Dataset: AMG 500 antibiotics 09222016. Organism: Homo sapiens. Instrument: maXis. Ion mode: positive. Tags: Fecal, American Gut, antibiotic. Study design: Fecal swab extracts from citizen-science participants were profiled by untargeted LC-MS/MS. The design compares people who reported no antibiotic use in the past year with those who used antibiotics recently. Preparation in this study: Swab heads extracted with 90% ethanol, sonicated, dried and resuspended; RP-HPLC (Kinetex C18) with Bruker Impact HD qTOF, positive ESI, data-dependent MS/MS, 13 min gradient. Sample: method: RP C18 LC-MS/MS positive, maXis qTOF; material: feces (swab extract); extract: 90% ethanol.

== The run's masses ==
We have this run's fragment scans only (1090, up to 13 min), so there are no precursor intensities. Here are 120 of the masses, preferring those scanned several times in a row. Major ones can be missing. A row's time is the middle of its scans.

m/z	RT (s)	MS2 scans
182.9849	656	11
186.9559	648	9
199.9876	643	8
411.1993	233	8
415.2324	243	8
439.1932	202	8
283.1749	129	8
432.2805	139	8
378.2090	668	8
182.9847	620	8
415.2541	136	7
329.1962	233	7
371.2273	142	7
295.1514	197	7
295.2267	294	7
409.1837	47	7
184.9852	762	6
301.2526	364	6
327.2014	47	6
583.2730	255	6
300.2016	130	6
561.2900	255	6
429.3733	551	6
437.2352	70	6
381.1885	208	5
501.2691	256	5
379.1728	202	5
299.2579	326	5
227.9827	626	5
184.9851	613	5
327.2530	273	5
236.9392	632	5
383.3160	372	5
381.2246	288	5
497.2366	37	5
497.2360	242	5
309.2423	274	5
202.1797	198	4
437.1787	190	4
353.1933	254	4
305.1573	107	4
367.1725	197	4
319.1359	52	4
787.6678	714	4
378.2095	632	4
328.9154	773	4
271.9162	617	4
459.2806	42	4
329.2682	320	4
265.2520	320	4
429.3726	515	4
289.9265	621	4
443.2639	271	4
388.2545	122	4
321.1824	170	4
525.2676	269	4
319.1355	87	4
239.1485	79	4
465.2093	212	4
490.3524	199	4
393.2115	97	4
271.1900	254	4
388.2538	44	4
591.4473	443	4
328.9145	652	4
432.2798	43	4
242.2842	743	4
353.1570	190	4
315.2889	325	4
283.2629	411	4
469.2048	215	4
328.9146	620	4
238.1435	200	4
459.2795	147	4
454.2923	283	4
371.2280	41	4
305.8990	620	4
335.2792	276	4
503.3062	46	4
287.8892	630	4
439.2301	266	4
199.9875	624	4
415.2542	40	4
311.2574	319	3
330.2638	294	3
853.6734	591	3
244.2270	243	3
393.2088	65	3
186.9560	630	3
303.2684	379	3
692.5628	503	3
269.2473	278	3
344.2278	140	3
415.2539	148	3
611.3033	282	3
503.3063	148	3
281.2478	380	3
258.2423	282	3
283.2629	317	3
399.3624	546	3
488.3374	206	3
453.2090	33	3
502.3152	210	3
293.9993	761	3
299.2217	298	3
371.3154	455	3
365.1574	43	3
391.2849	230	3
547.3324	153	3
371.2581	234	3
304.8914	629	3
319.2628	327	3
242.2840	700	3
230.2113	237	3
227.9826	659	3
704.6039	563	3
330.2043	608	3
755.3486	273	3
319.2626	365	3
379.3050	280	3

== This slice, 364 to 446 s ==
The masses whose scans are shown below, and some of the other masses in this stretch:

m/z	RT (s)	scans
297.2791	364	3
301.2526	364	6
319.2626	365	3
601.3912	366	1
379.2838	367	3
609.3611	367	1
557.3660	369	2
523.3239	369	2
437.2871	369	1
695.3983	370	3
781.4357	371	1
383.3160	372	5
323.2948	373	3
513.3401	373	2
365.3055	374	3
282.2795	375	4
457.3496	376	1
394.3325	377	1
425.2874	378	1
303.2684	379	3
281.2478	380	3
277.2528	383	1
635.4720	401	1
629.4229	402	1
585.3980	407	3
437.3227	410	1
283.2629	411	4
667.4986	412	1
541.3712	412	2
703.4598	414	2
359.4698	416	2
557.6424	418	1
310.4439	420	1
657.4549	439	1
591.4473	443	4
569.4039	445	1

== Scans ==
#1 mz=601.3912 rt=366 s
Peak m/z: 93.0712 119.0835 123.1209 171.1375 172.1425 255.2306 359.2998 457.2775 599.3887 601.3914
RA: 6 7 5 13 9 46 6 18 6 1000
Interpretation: Ion C30H58NaO10+, likely [M+Na]+ of C30H58O10; structure open. This scan alone may not settle the call. Confidence 0.89.
Structure candidates for C30H58O10 [M+Na]+, most likely first: CCCCCCCC(=O)OCCOCCOCCOCCOCCOCCOCCOC(=O)CCCCCCC (26%); CCCCC(CC)C(=O)OCCOCCOCCOCCOCCOCCOCCOC(=O)C(CC)CCCC (11%); CCCCCCCC(=O)OCCOCCOCCOCCOCCOCCOCCOC(=O)C(CC)CCCC (10%); not listed (53%)
Annotated peaks: 255.2306 C16H31O2+; 171.1375 C10H19O2+

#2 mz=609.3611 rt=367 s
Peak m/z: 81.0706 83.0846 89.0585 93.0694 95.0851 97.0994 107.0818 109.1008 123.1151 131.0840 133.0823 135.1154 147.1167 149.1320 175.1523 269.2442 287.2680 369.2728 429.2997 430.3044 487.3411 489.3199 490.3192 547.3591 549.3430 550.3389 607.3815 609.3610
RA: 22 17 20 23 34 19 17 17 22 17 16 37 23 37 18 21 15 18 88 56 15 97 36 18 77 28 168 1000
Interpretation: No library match. No confident formula. Low-mass fragments fit 149.1320 C11H17+, 147.1167 C11H15+, 135.1154 C10H15+, 131.0840 C10H11+, 109.1008 C8H13+, 95.0851 C7H11+, 93.0694 C7H9+, 89.0585 C4H9O2+, 83.0846 C6H11+.

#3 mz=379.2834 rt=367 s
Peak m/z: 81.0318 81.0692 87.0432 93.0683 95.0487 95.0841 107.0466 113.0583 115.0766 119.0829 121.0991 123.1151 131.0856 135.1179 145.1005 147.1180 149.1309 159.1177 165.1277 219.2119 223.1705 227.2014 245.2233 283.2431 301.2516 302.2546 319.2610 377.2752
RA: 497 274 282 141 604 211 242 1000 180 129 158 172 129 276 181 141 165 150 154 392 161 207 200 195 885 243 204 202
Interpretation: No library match. No confident formula. Mass differences fit C2H4O2 to 319.2610. Low-mass fragments fit 149.1309 C11H17+, 145.1005 C11H13+, 131.0856 C10H11+, 95.0487 C6H7O+, 87.0432 C4H7O2+, 81.0692 C6H9+.

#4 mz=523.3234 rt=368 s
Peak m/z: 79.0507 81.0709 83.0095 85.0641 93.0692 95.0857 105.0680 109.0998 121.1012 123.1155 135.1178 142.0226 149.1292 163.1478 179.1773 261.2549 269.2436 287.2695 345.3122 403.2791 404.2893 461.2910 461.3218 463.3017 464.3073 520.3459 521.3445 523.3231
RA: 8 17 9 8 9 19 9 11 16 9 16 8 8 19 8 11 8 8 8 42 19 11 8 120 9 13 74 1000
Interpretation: Ion formula probably C27H48NaO8+. This scan alone may not settle the call. Confidence 0.78.
Structure candidates for C27H48O8 [M+Na]+, most likely first: 2,3-diacetyloxypropyl 12-acetyloxyoctadecanoate, CCCCCCC(CCCCCCCCCCC(=O)OCC(COC(C)=O)OC(C)=O)OC(C)=O (28%); not listed (72%)
Annotated peaks: 523.3231 C27H48NaO8+ (precursor); 461.3218 C26H46NaO5+; 403.2791 C23H40NaO4+; 163.1478 C12H19+; 123.1155 C9H15+; 121.1012 C9H13+; 109.0998 C8H13+; 95.0857 C7H11+; 93.0692 C7H9+; 85.0641 C5H9O+; 83.0095 C2H4NaO2+

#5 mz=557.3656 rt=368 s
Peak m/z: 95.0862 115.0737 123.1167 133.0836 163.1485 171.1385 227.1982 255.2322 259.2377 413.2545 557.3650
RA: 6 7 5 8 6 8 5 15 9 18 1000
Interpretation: The ion is C28H54NaO9+. This scan alone may not settle the call.

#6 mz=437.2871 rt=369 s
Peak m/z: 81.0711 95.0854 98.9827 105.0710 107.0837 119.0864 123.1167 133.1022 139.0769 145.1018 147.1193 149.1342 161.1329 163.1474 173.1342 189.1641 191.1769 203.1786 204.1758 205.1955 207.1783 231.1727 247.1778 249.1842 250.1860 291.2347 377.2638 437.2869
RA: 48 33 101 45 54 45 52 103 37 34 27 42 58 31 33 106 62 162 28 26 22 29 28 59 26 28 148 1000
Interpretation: Ion formula probably C23H42NaO6+.

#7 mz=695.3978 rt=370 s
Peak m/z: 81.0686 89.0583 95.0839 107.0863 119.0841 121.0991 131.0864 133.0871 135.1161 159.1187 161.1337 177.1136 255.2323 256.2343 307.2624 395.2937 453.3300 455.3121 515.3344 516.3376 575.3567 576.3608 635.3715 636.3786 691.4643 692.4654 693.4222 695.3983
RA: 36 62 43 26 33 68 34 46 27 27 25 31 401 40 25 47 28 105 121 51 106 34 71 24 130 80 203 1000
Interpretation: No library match. No confident formula. Mass differences fit C2H4O2 to 635.3715, C6H12O6 to 515.3344. Low-mass fragments fit 135.1161 C10H15+, 119.0841 C9H11+, 81.0686 C6H9+.

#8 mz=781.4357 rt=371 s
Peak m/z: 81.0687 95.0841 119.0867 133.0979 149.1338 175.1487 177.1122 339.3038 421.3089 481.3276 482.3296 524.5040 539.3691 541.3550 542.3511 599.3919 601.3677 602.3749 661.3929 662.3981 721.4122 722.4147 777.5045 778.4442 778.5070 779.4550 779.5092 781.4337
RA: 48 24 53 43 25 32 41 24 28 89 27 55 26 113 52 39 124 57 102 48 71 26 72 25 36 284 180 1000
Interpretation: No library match. No confident formula. Mass differences fit C2H4O2 to 721.4122, C6H12O6 to 601.3677. Low-mass fragments fit 81.0687 C6H9+.

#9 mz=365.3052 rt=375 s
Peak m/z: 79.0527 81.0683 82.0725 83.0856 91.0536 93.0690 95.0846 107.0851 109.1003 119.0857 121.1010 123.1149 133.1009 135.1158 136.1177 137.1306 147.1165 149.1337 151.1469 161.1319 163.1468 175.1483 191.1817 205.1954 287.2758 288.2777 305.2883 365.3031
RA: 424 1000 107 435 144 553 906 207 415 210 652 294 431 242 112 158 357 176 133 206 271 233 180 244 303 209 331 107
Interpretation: The ion is C23H41O3+. Confidence 1.00.
Annotated peaks: 365.3031 C23H41O3+ (precursor); 163.1468 C12H19+; 161.1319 C12H17+; 151.1469 C11H19+; 147.1165 C11H15+; 135.1158 C10H15+; 133.1009 C10H13+; 121.1010 C9H13+; 119.0857 C9H11+; 109.1003 C8H13+; 107.0851 C8H11+; 95.0846 C7H11+; 93.0690 C7H9+; 91.0536 C7H7+; 83.0856 C6H11+

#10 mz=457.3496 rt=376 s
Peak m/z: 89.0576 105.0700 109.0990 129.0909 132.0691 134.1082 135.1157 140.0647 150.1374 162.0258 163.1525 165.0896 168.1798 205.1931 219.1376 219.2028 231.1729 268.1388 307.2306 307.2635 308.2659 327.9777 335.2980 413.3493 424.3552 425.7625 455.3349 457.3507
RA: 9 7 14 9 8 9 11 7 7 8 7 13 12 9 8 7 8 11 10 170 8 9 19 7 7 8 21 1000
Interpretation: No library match. No confident formula. Low-mass fragments fit 135.1157 C10H15+, 129.0909 C7H13O2+.

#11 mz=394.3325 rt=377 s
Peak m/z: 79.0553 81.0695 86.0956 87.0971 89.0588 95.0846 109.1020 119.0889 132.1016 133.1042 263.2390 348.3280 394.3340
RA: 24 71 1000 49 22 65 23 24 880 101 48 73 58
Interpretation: Tentatively the lipid FA 18:2 amide of leucine (C24H43NO3, [M+H]+). Confidence 0.65.
Annotated peaks: 394.3340 C24H44NO3+ (precursor); 132.1016 C6H14NO2+; 95.0846 C7H11+; 86.0956 C5H12N+; 81.0695 C6H9+

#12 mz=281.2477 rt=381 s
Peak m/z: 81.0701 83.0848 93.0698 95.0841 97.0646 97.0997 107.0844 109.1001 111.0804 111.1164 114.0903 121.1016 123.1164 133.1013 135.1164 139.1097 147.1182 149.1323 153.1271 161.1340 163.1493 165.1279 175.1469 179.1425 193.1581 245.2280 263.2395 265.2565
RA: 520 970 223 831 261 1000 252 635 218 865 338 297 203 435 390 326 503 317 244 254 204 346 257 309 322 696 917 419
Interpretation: Ion C18H33O2+, likely [M+H]+ of C18H32O2; structure open. Confidence 0.82.
Annotated peaks: 193.1581 C13H21O+; 179.1425 C12H19O+; 153.1271 C10H17O+; 149.1323 C11H17+; 135.1164 C10H15+; 133.1013 C10H13+; 123.1164 C9H15+; 111.1164 C8H15+; 111.0804 C7H11O+; 109.1001 C8H13+; 107.0844 C8H11+; 97.0997 C7H13+; 97.0646 C6H9O+; 95.0841 C7H11+; 93.0698 C7H9+; 83.0848 C6H11+; 81.0701 C6H9+

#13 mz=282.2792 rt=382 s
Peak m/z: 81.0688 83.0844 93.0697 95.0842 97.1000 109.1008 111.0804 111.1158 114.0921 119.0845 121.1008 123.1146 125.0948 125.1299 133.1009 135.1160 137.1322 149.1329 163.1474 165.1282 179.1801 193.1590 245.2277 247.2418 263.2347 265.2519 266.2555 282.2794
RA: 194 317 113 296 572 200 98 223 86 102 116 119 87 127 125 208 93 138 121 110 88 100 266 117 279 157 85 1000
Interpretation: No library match. Ranked ion formulas (unconfirmed): C18H36NO+, score 0.78. The first would be C18H35NO as [M+H]+. Assuming C18H36NO+: fragment formulas: 265.2519 C18H33O+, 247.2418 C18H31+, 137.1322 C10H17+, 135.1160 C10H15+, 133.1009 C10H13+, 125.0948 C8H13O+, 121.1008 C9H13+, 119.0845 C9H11+, 111.1158 C8H15+, 111.0804 C7H11O+, 109.1008 C8H13+, 97.1000 C7H13+, 95.0842 C7H11+, 93.0697 C7H9+, 83.0844 C6H11+, 81.0688 C6H9+. Mass differences fit NH3 to 265.2519, H2O + NH3 to 247.2418.

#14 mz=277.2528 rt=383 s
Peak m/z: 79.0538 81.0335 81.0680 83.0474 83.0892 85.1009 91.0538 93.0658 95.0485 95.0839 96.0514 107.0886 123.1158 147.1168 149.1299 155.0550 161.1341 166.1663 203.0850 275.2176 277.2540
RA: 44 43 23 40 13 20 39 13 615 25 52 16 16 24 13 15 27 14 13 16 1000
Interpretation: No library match. Ranked ion formulas (unconfirmed): C19H33O+, score 0.80. Assuming C19H33O+: fragments: 95.0485 C6H7O+, 91.0538 C7H7+, 81.0335 C5H5O+, 79.0538 C6H7+.

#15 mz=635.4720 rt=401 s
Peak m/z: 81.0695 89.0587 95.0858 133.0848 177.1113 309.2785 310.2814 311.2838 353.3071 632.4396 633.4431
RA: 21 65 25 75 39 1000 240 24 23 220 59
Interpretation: Tentatively CCCCCCCCCCCC(=O)OCCOCCOCCOCCOCCOCCOCCOC(=O)CCCCCCC or a related isomer (C34H66O10, [M+H]+). This scan alone may not settle the call. Confidence 0.63.
Annotated peaks: 309.2785 C20H37O2+

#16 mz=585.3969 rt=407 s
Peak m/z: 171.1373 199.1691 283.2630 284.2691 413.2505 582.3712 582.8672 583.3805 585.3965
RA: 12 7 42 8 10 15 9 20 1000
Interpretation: Tentatively CCCCCCCCCCCCCCCCCC(=O)OCCOCCOCCOCCOCCOCC(=O)O or a related isomer (C30H58O9, [M+Na]+). This scan alone may not settle the call. Confidence 0.68.
Annotated peaks: 585.3965 C30H58NaO9+ (precursor); 413.2505 C20H38NaO7+; 283.2630 C18H35O2+; 199.1691 C12H23O2+; 171.1373 C10H19O2+

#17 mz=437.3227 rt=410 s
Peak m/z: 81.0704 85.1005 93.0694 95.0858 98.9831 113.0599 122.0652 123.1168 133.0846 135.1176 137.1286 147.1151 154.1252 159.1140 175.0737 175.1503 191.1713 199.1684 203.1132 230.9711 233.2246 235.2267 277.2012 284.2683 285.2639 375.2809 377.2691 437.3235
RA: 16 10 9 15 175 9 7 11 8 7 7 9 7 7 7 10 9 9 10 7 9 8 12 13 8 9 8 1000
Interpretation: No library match. No confident formula. Low-mass fragments fit 123.1168 C9H15+, 113.0599 C6H9O2+, 95.0858 C7H11+, 93.0694 C7H9+, 85.1005 C6H13+.

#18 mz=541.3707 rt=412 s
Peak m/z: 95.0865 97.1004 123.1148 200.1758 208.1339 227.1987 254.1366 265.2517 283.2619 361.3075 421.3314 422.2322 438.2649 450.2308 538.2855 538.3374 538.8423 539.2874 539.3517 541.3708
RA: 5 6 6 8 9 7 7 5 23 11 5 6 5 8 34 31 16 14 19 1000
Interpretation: The ion is C28H54NaO8+. This scan alone may not settle the call.

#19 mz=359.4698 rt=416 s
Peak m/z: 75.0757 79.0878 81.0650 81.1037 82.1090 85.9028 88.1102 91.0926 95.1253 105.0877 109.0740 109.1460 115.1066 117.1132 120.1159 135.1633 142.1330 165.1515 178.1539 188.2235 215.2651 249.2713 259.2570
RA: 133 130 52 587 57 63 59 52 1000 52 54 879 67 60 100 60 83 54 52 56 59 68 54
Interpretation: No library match. No confident formula. Low-mass fragments fit 142.1330 C7H16N3+, 117.1132 C4H13N4+.

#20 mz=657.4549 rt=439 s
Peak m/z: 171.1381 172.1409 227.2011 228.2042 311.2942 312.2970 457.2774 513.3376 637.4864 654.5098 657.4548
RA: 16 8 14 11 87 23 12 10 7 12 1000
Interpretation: Tentatively CCCCCCCCCCCCCCCCCC(=O)OCCOCCOCCOCCOCCOCCOCCOC(C)=O or a related isomer (C34H66O10, [M+Na]+). Confidence 0.62. Likely class: Fatty Acyls. This scan alone may not settle the call.
Annotated peaks: 657.4548 C34H66NaO10+ (precursor); 513.3376 C26H50NaO8+; 311.2942 C20H39O2+

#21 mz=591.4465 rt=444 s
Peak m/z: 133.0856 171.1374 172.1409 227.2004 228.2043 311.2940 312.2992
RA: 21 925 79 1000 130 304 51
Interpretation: Likely CCCCCCCCCCCC(=O)OCCOCCOCCOCCOCCOCCOC(=O)CCCCCCC or a close isomer (C32H62O9, [M+H]+). Confidence 0.72.
Annotated peaks: 311.2940 C20H39O2+; 227.2004 C14H27O2+; 171.1374 C10H19O2+

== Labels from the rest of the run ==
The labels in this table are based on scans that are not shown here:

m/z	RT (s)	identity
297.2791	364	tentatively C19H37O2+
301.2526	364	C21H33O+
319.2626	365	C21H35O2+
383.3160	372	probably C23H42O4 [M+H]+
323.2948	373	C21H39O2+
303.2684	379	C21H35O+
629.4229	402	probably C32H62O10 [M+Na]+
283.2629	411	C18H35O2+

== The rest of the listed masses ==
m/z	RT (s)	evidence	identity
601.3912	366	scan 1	probably C30H58O10 [M+Na]+
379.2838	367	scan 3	unlabelled
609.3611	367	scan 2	unlabelled
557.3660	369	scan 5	probably C28H54NaO9+
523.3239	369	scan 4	tentatively C27H48NaO8+
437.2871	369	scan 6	tentatively C23H42NaO6+
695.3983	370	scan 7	unlabelled
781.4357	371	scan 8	unlabelled
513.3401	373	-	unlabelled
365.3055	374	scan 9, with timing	probably [M+H-H2O]+ of the molecule that gives 383.3160 (C23H42O4)
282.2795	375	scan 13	unlabelled
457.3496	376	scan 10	unlabelled
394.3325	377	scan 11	tentatively FA 18:2 amide of leucine, C24H43NO3 [M+H]+
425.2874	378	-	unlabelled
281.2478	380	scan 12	probably C18H32O2 [M+H]+
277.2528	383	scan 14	unlabelled
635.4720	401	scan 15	tentatively CCCCCCCCCCCC(=O)OCCOCCOCCOCCOCCOCCOCCOC(=O)CCCCCCC or an isomer, C34H66O10 [M+H]+, usually a lab contaminant
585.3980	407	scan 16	tentatively CCCCCCCCCCCCCCCCCC(=O)OCCOCCOCCOCCOCCOCC(=O)O or an isomer, C30H58O9 [M+Na]+, usually a lab contaminant
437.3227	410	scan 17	unlabelled
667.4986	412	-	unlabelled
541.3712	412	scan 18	probably C28H54NaO8+
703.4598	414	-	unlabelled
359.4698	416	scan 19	unlabelled
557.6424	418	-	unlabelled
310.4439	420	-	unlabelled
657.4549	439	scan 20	tentatively CCCCCCCCCCCCCCCCCC(=O)OCCOCCOCCOCCOCCOCCOCCOC(C)=O or an isomer, C34H66O10 [M+Na]+, usually a lab contaminant
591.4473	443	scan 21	likely CCCCCCCCCCCC(=O)OCCOCCOCCOCCOCCOCCOC(=O)CCCCCCC or an isomer, C32H62O9 [M+H]+, usually a lab contaminant
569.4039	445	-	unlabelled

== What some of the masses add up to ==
- At 372 s, 2 masses probably come from one molecule, C23H42O4: 383.3160 [M+H]+ and 365.3055 [M+H-H2O]+.